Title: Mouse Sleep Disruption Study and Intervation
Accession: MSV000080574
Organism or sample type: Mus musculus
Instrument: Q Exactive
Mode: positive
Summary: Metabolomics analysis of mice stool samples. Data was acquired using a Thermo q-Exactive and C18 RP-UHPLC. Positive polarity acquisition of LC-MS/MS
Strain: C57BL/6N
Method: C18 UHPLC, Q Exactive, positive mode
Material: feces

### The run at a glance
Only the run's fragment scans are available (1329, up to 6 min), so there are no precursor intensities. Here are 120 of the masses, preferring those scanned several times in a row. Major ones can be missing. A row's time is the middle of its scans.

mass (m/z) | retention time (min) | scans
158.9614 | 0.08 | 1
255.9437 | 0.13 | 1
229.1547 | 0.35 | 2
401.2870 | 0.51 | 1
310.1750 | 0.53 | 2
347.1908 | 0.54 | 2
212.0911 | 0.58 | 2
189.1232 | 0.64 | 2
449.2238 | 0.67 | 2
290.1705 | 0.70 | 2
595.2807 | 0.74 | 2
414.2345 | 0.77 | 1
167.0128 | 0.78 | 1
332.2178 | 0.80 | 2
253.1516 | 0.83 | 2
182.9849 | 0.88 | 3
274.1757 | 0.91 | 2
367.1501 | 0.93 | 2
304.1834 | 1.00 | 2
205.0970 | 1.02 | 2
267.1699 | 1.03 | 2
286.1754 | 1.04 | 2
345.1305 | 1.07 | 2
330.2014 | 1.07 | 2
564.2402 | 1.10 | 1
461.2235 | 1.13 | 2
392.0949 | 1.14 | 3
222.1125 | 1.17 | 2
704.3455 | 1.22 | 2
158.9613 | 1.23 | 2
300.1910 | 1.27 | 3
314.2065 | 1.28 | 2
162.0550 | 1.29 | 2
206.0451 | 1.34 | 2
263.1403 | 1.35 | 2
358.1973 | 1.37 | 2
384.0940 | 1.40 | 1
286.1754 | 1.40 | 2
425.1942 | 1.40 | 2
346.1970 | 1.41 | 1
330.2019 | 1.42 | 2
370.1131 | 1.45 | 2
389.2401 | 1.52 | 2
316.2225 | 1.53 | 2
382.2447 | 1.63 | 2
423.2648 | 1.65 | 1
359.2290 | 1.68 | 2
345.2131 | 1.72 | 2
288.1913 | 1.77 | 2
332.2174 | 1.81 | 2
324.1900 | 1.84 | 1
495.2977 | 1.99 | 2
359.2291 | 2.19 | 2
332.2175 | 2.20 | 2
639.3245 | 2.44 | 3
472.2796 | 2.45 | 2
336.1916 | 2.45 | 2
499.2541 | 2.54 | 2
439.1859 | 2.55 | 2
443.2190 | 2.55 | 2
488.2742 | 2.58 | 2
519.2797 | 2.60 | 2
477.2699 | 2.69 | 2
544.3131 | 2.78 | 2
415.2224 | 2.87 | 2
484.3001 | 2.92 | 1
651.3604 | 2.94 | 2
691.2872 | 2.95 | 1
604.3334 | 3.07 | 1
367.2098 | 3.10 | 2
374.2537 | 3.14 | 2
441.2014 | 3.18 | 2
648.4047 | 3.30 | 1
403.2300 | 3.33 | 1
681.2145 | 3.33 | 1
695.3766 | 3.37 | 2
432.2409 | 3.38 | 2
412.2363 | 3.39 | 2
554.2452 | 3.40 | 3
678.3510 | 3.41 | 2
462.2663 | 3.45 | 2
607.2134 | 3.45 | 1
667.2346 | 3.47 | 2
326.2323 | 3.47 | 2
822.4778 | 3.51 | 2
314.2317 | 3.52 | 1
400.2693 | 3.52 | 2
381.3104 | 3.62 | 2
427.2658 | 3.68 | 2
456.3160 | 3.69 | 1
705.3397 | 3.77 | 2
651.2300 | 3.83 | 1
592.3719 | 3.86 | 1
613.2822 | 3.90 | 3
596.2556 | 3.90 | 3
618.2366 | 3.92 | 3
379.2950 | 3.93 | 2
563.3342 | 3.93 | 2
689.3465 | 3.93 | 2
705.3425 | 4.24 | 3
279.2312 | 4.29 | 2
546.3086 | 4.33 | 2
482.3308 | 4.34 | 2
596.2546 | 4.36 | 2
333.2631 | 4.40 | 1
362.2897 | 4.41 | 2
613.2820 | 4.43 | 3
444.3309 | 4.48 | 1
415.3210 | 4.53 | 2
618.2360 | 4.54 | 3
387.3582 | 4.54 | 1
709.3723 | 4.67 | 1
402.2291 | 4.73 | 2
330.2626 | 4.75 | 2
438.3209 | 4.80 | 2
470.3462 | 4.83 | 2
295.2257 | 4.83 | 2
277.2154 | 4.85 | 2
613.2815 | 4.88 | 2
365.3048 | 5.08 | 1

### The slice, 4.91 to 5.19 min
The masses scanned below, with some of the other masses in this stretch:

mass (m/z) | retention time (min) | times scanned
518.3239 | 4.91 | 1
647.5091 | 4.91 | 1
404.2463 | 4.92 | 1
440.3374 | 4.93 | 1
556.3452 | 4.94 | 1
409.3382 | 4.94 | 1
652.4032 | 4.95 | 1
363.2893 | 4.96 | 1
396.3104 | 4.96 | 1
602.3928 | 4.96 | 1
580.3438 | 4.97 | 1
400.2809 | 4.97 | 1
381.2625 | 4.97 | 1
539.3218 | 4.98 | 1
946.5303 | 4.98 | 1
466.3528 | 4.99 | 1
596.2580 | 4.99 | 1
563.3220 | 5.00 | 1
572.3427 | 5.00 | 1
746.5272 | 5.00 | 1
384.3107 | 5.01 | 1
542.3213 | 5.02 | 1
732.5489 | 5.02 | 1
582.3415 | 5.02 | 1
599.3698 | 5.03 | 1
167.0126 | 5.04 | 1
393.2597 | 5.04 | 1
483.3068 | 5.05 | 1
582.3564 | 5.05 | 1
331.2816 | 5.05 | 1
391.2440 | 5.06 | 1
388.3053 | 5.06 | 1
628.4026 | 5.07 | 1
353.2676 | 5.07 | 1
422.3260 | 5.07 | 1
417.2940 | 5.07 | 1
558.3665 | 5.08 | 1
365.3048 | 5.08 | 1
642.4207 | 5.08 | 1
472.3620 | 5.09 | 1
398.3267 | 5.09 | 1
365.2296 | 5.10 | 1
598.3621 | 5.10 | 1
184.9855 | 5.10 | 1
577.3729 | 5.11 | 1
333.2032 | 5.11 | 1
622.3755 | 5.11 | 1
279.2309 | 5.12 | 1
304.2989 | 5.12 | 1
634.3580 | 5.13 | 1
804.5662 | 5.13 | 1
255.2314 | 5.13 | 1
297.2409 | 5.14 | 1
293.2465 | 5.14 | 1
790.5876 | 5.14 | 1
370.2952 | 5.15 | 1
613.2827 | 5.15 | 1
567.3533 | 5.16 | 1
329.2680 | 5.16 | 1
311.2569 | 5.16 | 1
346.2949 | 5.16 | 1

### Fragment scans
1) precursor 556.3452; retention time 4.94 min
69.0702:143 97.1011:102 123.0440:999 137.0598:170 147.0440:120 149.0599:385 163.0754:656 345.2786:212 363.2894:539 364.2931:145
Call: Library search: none. Formula: undetermined. Fragments with one fitting formula: 97.1011 C7H13+, 69.0702 C5H9+.

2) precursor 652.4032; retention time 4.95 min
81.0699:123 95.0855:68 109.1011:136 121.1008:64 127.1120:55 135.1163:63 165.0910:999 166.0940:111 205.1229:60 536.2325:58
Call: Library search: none. Formula: undetermined. Fragments with one fitting formula: 135.1163 C10H15+, 121.1008 C9H13+, 109.1011 C8H13+, 95.0855 C7H11+, 81.0699 C6H9+.

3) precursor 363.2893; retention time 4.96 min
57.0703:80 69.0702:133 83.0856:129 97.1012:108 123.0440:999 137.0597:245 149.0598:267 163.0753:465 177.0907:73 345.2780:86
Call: The ion is C23H39O3+.
Annotated peaks: 345.2780 = C23H37O2+ (loss of H2O); 177.0907 = C11H13O2+; 163.0753 = C10H11O2+; 149.0598 = C9H9O2+; 137.0597 = C8H9O2+; 123.0440 = C7H7O2+; 97.1012 = C7H13+; 83.0856 = C6H11+; 69.0702 = C5H9+; 57.0703 = C4H9+

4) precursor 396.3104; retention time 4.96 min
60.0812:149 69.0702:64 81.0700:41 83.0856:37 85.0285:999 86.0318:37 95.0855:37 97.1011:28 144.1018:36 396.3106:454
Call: [M+H]+ of CAR 16:2, C23H41NO4 (rule-based lipid annotation).
Annotated peaks: 396.3106 = C23H42NO4+ (precursor); 85.0285 = C4H5O2+; 81.0700 = C6H9+; 69.0702 = C5H9+; 60.0812 = C3H10N+

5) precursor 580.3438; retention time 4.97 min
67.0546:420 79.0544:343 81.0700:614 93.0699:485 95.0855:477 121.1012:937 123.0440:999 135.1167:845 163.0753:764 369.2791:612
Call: C31H50NO9+; most likely C31H46O9 as [M+NH4]+. No structure assigned.
Annotated peaks: 369.2791 = C25H37O2+; 163.0753 = C10H11O2+; 135.1167 = C10H15+; 123.0440 = C7H7O2+; 121.1012 = C9H13+; 95.0855 = C7H11+; 93.0699 = C7H9+; 81.0700 = C6H9+; 79.0544 = C6H7+; 67.0546 = C5H7+

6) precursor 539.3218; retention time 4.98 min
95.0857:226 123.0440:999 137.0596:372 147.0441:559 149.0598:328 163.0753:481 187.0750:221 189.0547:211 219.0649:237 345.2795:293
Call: Tentative composition C29H47O9+.
Annotated peaks: 345.2795 = C23H37O2+; 219.0649 = C12H11O4+; 189.0547 = C11H9O3+; 187.0750 = C12H11O2+; 163.0753 = C10H11O2+; 149.0598 = C9H9O2+; 147.0441 = C9H7O2+; 137.0596 = C8H9O2+; 123.0440 = C7H7O2+; 95.0857 = C7H11+

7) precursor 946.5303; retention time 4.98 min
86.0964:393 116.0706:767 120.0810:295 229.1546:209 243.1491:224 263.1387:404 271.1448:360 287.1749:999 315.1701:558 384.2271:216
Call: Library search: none. Formula: undetermined. Fragments with one fitting formula: 120.0810 C8H10N+, 116.0706 C5H10NO2+, 86.0964 C5H12N+.

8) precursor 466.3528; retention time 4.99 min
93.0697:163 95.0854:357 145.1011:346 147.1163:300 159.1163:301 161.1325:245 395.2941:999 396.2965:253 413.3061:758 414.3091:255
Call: C27H48NO5+; most likely C27H44O5 as [M+NH4]+. No structure assigned.
Annotated peaks: 413.3061 = C27H41O3+ (loss of 2 H2O + NH3); 395.2941 = C27H39O2+; 161.1325 = C12H17+; 159.1163 = C12H15+; 147.1163 = C11H15+; 145.1011 = C11H13+; 95.0854 = C7H11+; 93.0697 = C7H9+
Ranked candidates for C27H44O5 [M+NH4]+: 0.18 7beta,12alpha-Dihydroxy-3-oxo-5beta-cholestan-26-oic acid, CC(CCCC(C)C1CCC2C3C(O)CC4CC(=O)CCC4(C)C3CC(O)C12C)C(=O)O; 0.82 something else

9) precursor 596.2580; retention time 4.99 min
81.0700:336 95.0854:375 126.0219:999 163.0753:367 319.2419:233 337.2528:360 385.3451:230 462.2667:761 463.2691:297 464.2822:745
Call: Tentatively 3-Sulfocholyltaurine, CC(CCC(=O)NCCS(=O)(=O)O)C1CCC2C3C(O)CC4CC(OS(=O)(=O)O)CCC4(C)C3CC(O)C12C or a related isomer (C26H45NO10S2, [M+H]+). Class: Steroids and steroid derivatives.
Annotated peaks: 464.2822 = C22H42NO9+; 462.2667 = C22H40NO9+; 337.2528 = C24H33O+; 319.2419 = C24H31+; 163.0753 = C10H11O2+; 126.0219 = C2H8NO3S+; 95.0854 = C7H11+; 81.0700 = C6H9+
Ranked candidates for C26H45NO10S2 [M+H]+: 0.13 3-Sulfocholyltaurine, CC(CCC(=O)NCCS(=O)(=O)O)C1CCC2C3C(O)CC4CC(OS(=O)(=O)O)CCC4(C)C3CC(O)C12C; 0.06 CC(CCC(=O)NCCS(=O)(=O)O)C1CCC2C3C(OS(=O)(=O)O)CC4CC(O)CCC4(C)C3CC(O)C12C; 0.81 something else

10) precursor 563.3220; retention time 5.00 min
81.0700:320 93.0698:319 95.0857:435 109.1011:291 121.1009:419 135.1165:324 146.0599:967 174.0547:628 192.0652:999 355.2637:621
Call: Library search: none. Formula: undetermined. Fragments with one fitting formula: 135.1165 C10H15+, 121.1009 C9H13+, 109.1011 C8H13+, 95.0857 C7H11+, 93.0698 C7H9+, 81.0700 C6H9+.

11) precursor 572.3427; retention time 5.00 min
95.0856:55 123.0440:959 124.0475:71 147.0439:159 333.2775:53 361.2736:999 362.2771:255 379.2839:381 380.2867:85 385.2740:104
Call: C29H50NO10+; most likely C29H46O10 as [M+NH4]+. No structure assigned.
Annotated peaks: 379.2839 = C23H39O4+; 361.2736 = C23H37O3+; 333.2775 = C22H37O2+; 147.0439 = C9H7O2+; 123.0440 = C7H7O2+; 95.0856 = C7H11+
Ranked candidates for C29H46O10 [M+NH4]+: 0.17 O=C(O)CCCCCCCCCCCCCCCCc1cc(O)cc(OC2OC(C(=O)O)C(O)C(O)C2O)c1 (in silico); 0.83 something else

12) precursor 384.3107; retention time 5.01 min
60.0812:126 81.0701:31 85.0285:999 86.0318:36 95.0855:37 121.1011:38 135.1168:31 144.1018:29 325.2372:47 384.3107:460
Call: CAR 15:1, C22H41NO4, [M+H]+; acylcarnitine by its class-specific fragments. The chain is known only by its carbons and double bonds.
Annotated peaks: 384.3107 = C22H42NO4+ (precursor); 325.2372 = C19H33O4+ (loss of C3H9N); 85.0285 = C4H5O2+; 60.0812 = C3H10N+

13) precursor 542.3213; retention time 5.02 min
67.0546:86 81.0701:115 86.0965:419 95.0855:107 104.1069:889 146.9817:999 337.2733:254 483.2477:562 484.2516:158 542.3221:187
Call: C26H50NNaO7P+; most likely C26H50NO7P as [M+Na]+. No structure assigned.
Annotated peaks: 542.3221 = C26H50NNaO7P+ (precursor); 483.2477 = C23H41NaO7P+ (loss of C3H9N); 146.9817 = C2H5NaO4P+; 104.1069 = C5H14NO+; 95.0855 = C7H11+; 86.0965 = C5H12N+; 81.0701 = C6H9+; 67.0546 = C5H7+

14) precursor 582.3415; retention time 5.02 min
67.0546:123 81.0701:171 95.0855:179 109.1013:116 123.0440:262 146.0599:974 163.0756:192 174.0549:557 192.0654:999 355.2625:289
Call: C34H48NO7+; most likely C34H47NO7 as [M+H]+. No structure assigned. A better scan would help confirm this.
Annotated peaks: 355.2625 = C24H35O2+; 192.0654 = C10H10NO3+; 174.0549 = C10H8NO2+; 163.0756 = C10H11O2+; 146.0599 = C9H8NO+; 123.0440 = C7H7O2+; 109.1013 = C8H13+; 95.0855 = C7H11+; 81.0701 = C6H9+; 67.0546 = C5H7+
Ranked candidates for C34H47NO7 [M+H]+: 0.15 CC(CCC(=O)O)C1CCC2C3C(O)CC4CC(OC(=O)CC5C(=O)Nc6ccccc65)CCC4(C)C3CC(O)C12C (in silico); 0.85 something else

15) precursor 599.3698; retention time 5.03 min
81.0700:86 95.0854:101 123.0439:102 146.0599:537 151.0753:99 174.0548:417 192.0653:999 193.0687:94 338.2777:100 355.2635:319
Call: Elutes with scan 14, and the two masses fit one molecule, C34H47NO7, as [M+H]+ there and [M+NH4]+ here. So this ion is probably C34H51N2O7+.
Annotated peaks: 355.2635 = C24H35O2+; 192.0653 = C10H10NO3+; 174.0548 = C10H8NO2+; 151.0753 = C9H11O2+; 146.0599 = C9H8NO+; 123.0439 = C7H7O2+; 95.0854 = C7H11+; 81.0700 = C6H9+
Ranked candidates for C34H47NO7 [M+NH4]+: 0.17 CC(CCC(=O)O)C1CCC2C3C(O)CC4CC(OC(=O)CC5C(=O)Nc6ccccc65)CCC4(C)C3CC(O)C12C (in silico); 0.83 something else

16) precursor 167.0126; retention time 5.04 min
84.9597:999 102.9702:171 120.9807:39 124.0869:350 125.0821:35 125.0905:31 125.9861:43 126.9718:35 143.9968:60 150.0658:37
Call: Likely calcium adduct ion: CaC5H7N2O2+.

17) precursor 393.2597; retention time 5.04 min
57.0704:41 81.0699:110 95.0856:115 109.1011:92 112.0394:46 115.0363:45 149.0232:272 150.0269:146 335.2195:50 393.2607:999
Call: C21H38NaO5+; most likely C21H38O5 as [M+Na]+. No structure assigned.
Annotated peaks: 393.2607 = C21H38NaO5+ (precursor); 115.0363 = C3H8NaO3+; 109.1011 = C8H13+; 95.0856 = C7H11+; 81.0699 = C6H9+; 57.0704 = C4H9+

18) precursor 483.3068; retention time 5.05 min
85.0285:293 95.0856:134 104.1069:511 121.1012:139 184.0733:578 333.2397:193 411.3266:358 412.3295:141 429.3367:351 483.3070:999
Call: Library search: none. Formula: undetermined. Fragments with one fitting formula: 121.1012 C9H13+, 104.1069 C5H14NO+, 95.0856 C7H11+, 85.0285 C4H5O2+.

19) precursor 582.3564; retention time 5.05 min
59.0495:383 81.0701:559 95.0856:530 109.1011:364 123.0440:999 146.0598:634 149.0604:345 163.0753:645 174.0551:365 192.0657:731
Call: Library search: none. Candidate ion formulas, none certain: C31H53NO7P+ 0.23. Fragments with one fitting formula: 109.1011 C8H13+, 95.0856 C7H11+, 81.0701 C6H9+, 59.0495 C3H7O+.

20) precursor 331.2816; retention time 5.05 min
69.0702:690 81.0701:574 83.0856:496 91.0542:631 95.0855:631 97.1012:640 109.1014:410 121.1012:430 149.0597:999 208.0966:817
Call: C19H39O4+; most likely C19H38O4 as [M+H]+. No structure assigned. Class: Fatty Acyls.
Annotated peaks: 121.1012 = C9H13+; 109.1014 = C8H13+; 97.1012 = C7H13+; 95.0855 = C7H11+; 91.0542 = C7H7+; 83.0856 = C6H11+; 81.0701 = C6H9+; 69.0702 = C5H9+
Ranked candidates for C19H38O4 [M+H]+: 0.13 methyl 9,18-dihydroxyoctadecanoate, COC(=O)CCCCCCCC(O)CCCCCCCCCO; 0.13 methyl 10,18-dihydroxyoctadecanoate, COC(=O)CCCCCCCCC(O)CCCCCCCCO; 0.04 methyl 9,10-dihydroxyoctadecanoate, CCCCCCCCC(O)C(O)CCCCCCCC(=O)OC; 0.70 something else

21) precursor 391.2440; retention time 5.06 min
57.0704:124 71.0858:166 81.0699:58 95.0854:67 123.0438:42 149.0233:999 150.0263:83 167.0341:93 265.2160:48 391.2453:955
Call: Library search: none. Formula: undetermined. Fragments with one fitting formula: 95.0854 C7H11+, 81.0699 C6H9+, 71.0858 C5H11+, 57.0704 C4H9+.

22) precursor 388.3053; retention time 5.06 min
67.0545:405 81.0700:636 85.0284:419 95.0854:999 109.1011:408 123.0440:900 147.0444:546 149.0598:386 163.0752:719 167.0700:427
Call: Level 3: CAR 14:0;O | C21H41NO5 | [M+H]+.
Annotated peaks: 167.0700 = C9H11O3+; 163.0752 = C10H11O2+; 149.0598 = C9H9O2+; 147.0444 = C9H7O2+; 123.0440 = C7H7O2+; 109.1011 = C8H13+; 95.0854 = C7H11+; 85.0284 = C4H5O2+; 81.0700 = C6H9+; 67.0545 = C5H7+

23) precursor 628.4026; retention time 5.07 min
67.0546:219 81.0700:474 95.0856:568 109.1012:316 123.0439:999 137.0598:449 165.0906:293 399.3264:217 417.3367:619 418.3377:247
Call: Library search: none. Formula: undetermined. Fragments with one fitting formula: 109.1012 C8H13+, 95.0856 C7H11+, 81.0700 C6H9+, 67.0546 C5H7+.

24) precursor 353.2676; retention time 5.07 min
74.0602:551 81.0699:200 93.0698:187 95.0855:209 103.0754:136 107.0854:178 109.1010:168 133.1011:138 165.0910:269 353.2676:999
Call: Tentative composition C19H38NaO4+.
Annotated peaks: 353.2676 = C19H38NaO4+ (precursor); 133.1011 = C10H13+; 109.1010 = C8H13+; 107.0854 = C8H11+; 103.0754 = C5H11O2+; 95.0855 = C7H11+; 93.0698 = C7H9+; 81.0699 = C6H9+

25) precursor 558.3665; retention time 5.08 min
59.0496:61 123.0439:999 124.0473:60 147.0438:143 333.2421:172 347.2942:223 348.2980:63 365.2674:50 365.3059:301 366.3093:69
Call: C29H52NO9+; most likely C29H48O9 as [M+NH4]+. No structure assigned.
Annotated peaks: 365.3059 = C23H41O3+; 365.2674 = C22H37O4+; 347.2942 = C23H39O2+; 333.2421 = C21H33O3+; 147.0438 = C9H7O2+; 123.0439 = C7H7O2+; 59.0496 = C3H7O+

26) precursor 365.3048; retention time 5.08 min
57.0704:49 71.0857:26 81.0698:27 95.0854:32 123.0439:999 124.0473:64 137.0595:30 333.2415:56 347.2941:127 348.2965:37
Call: The ion is C23H41O3+.
Annotated peaks: 347.2941 = C23H39O2+ (loss of H2O); 123.0439 = C7H7O2+; 57.0704 = C4H9+

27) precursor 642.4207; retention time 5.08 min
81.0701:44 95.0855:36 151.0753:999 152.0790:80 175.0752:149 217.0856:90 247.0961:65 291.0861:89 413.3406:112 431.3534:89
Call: C34H60NO10+; most likely C34H56O10 as [M+NH4]+. No structure assigned.
Annotated peaks: 431.3534 = C28H47O3+; 413.3406 = C28H45O2+; 291.0861 = C15H15O6+; 247.0961 = C14H15O4+; 217.0856 = C13H13O3+; 175.0752 = C11H11O2+; 151.0753 = C9H11O2+; 81.0701 = C6H9+

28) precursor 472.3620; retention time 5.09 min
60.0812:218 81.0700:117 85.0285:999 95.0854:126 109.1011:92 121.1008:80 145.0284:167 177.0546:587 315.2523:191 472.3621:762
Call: Fragments are those of a acylcarnitine. Mass fits CAR 19:1;O2, C26H49NO6, as [M+H]+.
Annotated peaks: 472.3621 = C26H50NO6+ (precursor); 315.2523 = C18H35O4+; 177.0546 = C10H9O3+; 145.0284 = C9H5O2+; 121.1008 = C9H13+; 109.1011 = C8H13+; 95.0854 = C7H11+; 85.0285 = C4H5O2+; 81.0700 = C6H9+; 60.0812 = C3H10N+

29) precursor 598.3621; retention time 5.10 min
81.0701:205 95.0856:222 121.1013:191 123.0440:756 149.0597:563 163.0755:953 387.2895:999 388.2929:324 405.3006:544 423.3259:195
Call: C31H52NO10+; most likely C31H48O10 as [M+NH4]+. No structure assigned.
Annotated peaks: 423.3259 = C29H43O2+; 405.3006 = C25H41O4+; 387.2895 = C25H39O3+; 163.0755 = C10H11O2+; 149.0597 = C9H9O2+; 123.0440 = C7H7O2+; 121.1013 = C9H13+; 95.0856 = C7H11+; 81.0701 = C6H9+

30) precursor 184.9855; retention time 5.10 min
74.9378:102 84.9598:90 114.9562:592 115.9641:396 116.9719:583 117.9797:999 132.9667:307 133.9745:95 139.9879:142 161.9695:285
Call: Reads as inorganic or metal-containing ion.

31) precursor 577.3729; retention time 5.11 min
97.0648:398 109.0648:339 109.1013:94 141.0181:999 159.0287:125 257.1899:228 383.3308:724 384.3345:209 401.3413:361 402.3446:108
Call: C33H53O8+; most likely C33H52O8 as [M+H]+. No structure assigned. Class: Steroids and steroid derivatives.
Annotated peaks: 401.3413 = C27H45O2+; 383.3308 = C27H43O+; 257.1899 = C18H25O+; 159.0287 = C6H7O5+; 141.0181 = C6H5O4+; 109.1013 = C8H13+; 109.0648 = C7H9O+; 97.0648 = C6H9O+

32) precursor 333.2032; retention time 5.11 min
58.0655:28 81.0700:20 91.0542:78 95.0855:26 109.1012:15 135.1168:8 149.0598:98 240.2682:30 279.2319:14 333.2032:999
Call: Tentative composition C18H30NaO4+.
Annotated peaks: 333.2032 = C18H30NaO4+ (precursor); 149.0598 = C9H9O2+; 135.1168 = C10H15+; 109.1012 = C8H13+; 95.0855 = C7H11+; 91.0542 = C7H7+; 81.0700 = C6H9+

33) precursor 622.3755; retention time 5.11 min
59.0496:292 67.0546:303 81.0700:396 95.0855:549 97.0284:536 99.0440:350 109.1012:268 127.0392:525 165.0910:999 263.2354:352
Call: C30H56NO12+; most likely C30H52O12 as [M+NH4]+. No structure assigned.
Annotated peaks: 263.2354 = C18H31O+; 165.0910 = C10H13O2+; 127.0392 = C6H7O3+; 109.1012 = C8H13+; 99.0440 = C5H7O2+; 97.0284 = C5H5O2+; 95.0855 = C7H11+; 81.0700 = C6H9+; 67.0546 = C5H7+; 59.0496 = C3H7O+
Ranked candidates for C30H52O12 [M+NH4]+: 0.06 CCCCCC=CCC=CCCCCCCCC(=O)OCC1(OC2OC(CO)C(O)C(O)C2O)OC(CO)C(O)C1O; 0.06 CCCCCC=CCC=CCCCCCCCC(=O)OCC1OC(OC2(CO)OC(CO)C(O)C2O)C(O)C(O)C1O; 0.03 CCCCCC=CCC=CCCCCCCCC(=O)OCC1OC(CO)(OC2OC(CO)C(O)C(O)C2O)C(O)C1O; 0.03 CCCCCC=CCC=CCCCCCCCC(=O)OCC1OC(OC2OC(CO)C(O)C(O)C2O)C(O)C(O)C1O; 0.82 something else

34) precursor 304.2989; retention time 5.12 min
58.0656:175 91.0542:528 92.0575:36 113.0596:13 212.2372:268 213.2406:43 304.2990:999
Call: Likely Benzododecinium, CCCCCCCCCCCC[N+](C)(C)Cc1ccccc1 or a close isomer (C21H38N, [M]+).
Annotated peaks: 304.2990 = C21H38N+ (precursor); 212.2372 = C14H30N+ (loss of C7H8); 91.0542 = C7H7+; 58.0656 = C3H8N+

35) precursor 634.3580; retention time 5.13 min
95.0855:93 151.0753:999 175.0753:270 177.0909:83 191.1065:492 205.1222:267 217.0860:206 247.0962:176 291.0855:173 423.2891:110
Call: C34H52NO10+; most likely C34H48O10 as [M+NH4]+. No structure assigned.
Annotated peaks: 423.2891 = C28H39O3+; 291.0855 = C15H15O6+; 247.0962 = C14H15O4+; 217.0860 = C13H13O3+; 205.1222 = C13H17O2+; 191.1065 = C12H15O2+; 177.0909 = C11H13O2+; 175.0753 = C11H11O2+; 151.0753 = C9H11O2+; 95.0855 = C7H11+

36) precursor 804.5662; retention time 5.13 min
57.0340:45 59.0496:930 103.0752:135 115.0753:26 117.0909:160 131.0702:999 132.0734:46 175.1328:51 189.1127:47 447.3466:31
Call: Tentative composition C39H82NO15+.
Annotated peaks: 189.1127 = C9H17O4+; 175.1328 = C9H19O3+; 131.0702 = C6H11O3+; 117.0909 = C6H13O2+; 103.0752 = C5H11O2+; 59.0496 = C3H7O+; 57.0340 = C3H5O+
Ranked candidates for C39H78O15 [M+NH4]+: 0.11 CC(O)COC(C)COC(C)COC(C)COC(C)COC(C)COC(C)COC(C)COC(C)COC(C)COC(C)COC(C)COC(C)C(=O)O (in silico); 0.06 CC(O)COC(C)COC(C)COC(C)COC(C)COC(C)COC(C)COC(C)COC(C)COC(C)COC(C)COC(C)COCCC(=O)O; 0.83 something else

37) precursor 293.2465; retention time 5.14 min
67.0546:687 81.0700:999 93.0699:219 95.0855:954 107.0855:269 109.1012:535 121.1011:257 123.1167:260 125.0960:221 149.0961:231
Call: A weak lead: FA 18:3 methyl ester, C19H32O2, [M+H]+.
Annotated peaks: 149.0961 = C10H13O+; 125.0960 = C8H13O+; 123.1167 = C9H15+; 121.1011 = C9H13+; 109.1012 = C8H13+; 107.0855 = C8H11+; 95.0855 = C7H11+; 93.0699 = C7H9+; 81.0700 = C6H9+; 67.0546 = C5H7+

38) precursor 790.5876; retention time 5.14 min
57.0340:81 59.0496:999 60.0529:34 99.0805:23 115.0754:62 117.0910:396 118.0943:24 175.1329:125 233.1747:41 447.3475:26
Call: Likely CC(O)COC(C)COC(C)COC(C)COC(C)COC(C)COC(C)COC(C)COC(C)COC(C)COC(C)COC(C)COC(C)CO (C39H80O14, [M+NH4]+).
Annotated peaks: 233.1747 = C12H25O4+; 175.1329 = C9H19O3+; 117.0910 = C6H13O2+; 115.0754 = C6H11O2+; 59.0496 = C3H7O+; 57.0340 = C3H5O+
Ranked candidates for C39H80O14 [M+NH4]+: 0.77 CC(O)COC(C)COC(C)COC(C)COC(C)COC(C)COC(C)COC(C)COC(C)COC(C)COC(C)COC(C)COC(C)CO; 0.23 something else

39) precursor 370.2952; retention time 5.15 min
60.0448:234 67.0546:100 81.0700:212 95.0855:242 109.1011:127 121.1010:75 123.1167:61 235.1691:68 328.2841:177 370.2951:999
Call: Tentative composition C21H40NO4+.
Annotated peaks: 370.2951 = C21H40NO4+ (precursor); 328.2841 = C19H38NO3+ (loss of C2H2O); 123.1167 = C9H15+; 121.1010 = C9H13+; 109.1011 = C8H13+; 95.0855 = C7H11+; 81.0700 = C6H9+; 67.0546 = C5H7+; 60.0448 = C2H6NO+

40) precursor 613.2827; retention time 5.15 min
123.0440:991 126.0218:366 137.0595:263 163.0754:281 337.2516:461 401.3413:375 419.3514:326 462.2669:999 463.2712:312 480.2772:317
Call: Tentatively 3-Sulfocholyltaurine, CC(CCC(=O)NCCS(=O)(=O)O)C1CCC2C3C(O)CC4CC(OS(=O)(=O)O)CCC4(C)C3CC(O)C12C or a related isomer (C26H45NO10S2, [M+NH4]+). A better scan would help confirm this.
Annotated peaks: 480.2772 = C22H42NO10+; 462.2669 = C22H40NO9+; 163.0754 = C10H11O2+; 137.0595 = C8H9O2+; 126.0218 = C2H8NO3S+; 123.0440 = C7H7O2+
Ranked candidates for C26H45NO10S2 [M+NH4]+: 0.22 3-Sulfocholyltaurine, CC(CCC(=O)NCCS(=O)(=O)O)C1CCC2C3C(O)CC4CC(OS(=O)(=O)O)CCC4(C)C3CC(O)C12C; 0.11 CC(CCC(=O)NCCS(=O)(=O)O)C1CCC2C3C(OS(=O)(=O)O)CC4CC(O)CCC4(C)C3CC(O)C12C; 0.67 something else

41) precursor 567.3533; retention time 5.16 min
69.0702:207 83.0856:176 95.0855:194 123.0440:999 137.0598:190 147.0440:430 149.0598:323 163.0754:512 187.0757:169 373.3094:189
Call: Tentative composition C31H51O9+.
Annotated peaks: 373.3094 = C25H41O2+; 187.0757 = C12H11O2+; 163.0754 = C10H11O2+; 149.0598 = C9H9O2+; 147.0440 = C9H7O2+; 137.0598 = C8H9O2+; 123.0440 = C7H7O2+; 95.0855 = C7H11+; 83.0856 = C6H11+; 69.0702 = C5H9+

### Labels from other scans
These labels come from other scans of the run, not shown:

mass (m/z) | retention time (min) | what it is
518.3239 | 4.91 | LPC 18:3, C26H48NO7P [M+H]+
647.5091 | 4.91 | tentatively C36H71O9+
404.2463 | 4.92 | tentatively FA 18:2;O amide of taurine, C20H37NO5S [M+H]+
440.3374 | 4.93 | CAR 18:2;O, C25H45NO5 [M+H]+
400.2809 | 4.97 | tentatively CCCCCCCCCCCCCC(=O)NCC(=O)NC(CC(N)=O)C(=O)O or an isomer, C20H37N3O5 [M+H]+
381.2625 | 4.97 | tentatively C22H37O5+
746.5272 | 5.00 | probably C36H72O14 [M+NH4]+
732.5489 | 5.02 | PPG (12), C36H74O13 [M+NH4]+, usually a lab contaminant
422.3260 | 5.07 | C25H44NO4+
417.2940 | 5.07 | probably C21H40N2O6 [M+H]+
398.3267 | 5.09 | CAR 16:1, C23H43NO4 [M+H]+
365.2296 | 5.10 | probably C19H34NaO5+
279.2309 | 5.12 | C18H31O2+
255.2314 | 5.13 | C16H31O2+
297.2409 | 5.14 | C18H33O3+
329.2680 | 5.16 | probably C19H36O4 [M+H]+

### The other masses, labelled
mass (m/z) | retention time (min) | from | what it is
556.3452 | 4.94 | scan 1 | unknown
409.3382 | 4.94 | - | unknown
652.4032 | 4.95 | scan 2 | unknown
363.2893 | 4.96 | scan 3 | C23H39O3+
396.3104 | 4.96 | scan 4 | CAR 16:2, C23H41NO4 [M+H]+
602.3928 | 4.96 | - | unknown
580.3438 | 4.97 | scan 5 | probably C31H46O9 [M+NH4]+
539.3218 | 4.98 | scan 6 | tentatively C29H47O9+
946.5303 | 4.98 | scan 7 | unknown
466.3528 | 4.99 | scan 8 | probably C27H44O5 [M+NH4]+
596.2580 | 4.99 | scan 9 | tentatively 3-Sulfocholyltaurine or an isomer, C26H45NO10S2 [M+H]+
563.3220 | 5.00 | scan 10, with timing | probably [M+Na]+ of the molecule that gives 558.3665 (C29H48O9)
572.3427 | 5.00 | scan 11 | probably C29H46O10 [M+NH4]+
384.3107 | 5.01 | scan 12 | CAR 15:1, C22H41NO4 [M+H]+
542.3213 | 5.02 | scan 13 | probably C26H50NO7P [M+Na]+
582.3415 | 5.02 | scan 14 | probably C34H47NO7 [M+H]+
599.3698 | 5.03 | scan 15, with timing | probably [M+NH4]+ of the molecule that gives 582.3415 (C34H47NO7)
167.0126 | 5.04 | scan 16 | probably a calcium adduct ion
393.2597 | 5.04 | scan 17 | probably C21H38O5 [M+Na]+
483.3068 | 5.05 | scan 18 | unknown
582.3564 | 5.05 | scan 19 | unknown
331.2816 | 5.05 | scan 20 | probably C19H38O4 [M+H]+
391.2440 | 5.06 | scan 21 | unknown
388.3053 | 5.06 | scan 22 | CAR 14:0;O, C21H41NO5 [M+H]+
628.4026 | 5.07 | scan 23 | unknown
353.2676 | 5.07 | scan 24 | tentatively C19H38NaO4+
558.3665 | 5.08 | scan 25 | probably C29H48O9 [M+NH4]+
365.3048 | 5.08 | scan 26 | C23H41O3+
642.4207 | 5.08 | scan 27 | probably C34H56O10 [M+NH4]+
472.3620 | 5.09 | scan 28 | CAR 19:1;O2, C26H49NO6 [M+H]+
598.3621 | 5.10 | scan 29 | probably C31H48O10 [M+NH4]+
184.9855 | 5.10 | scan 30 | probably an inorganic or metal-containing ion
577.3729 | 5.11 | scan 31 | probably C33H52O8 [M+H]+
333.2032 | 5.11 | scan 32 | tentatively C18H30NaO4+
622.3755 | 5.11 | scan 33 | probably C30H52O12 [M+NH4]+
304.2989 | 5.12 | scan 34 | likely Benzododecinium or an isomer, C21H38N [M]+, usually a lab contaminant
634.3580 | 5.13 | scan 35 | probably C34H48O10 [M+NH4]+
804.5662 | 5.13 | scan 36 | tentatively C39H82NO15+
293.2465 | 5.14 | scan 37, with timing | tentatively FA 18:3 methyl ester, C19H32O2 [M+H]+, though it may just be [M+H-2H2O]+ of the molecule that gives 329.2680 (C19H36O4)
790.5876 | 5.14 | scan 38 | likely CC(O)COC(C)COC(C)COC(C)COC(C)COC(C)COC(C)COC(C)COC(C)COC(C)COC(C)COC(C)COC(C)CO, C39H80O14 [M+NH4]+, usually a lab contaminant
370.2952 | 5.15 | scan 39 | tentatively C21H40NO4+
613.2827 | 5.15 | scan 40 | tentatively 3-Sulfocholyltaurine or an isomer, C26H45NO10S2 [M+NH4]+
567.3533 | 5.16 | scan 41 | tentatively C31H51O9+
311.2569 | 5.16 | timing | probably [M+H-H2O]+ of the molecule that gives 329.2680 (C19H36O4)
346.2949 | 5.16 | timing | probably [M+NH4]+ of the molecule that gives 329.2680 (C19H36O4)

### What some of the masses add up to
- At 5.02 min, 2 masses probably come from one molecule, C34H47NO7: 582.3415 [M+H]+ and 599.3698 [M+NH4]+.
- At 5.08 min, 2 masses probably come from one molecule, C29H48O9: 558.3665 [M+NH4]+ and 563.3220 [M+Na]+.
- At 5.16 min, 3 masses probably come from one molecule, C19H36O4: 329.2680 [M+H]+, 346.2949 [M+NH4]+ and 311.2569 [M+H-H2O]+.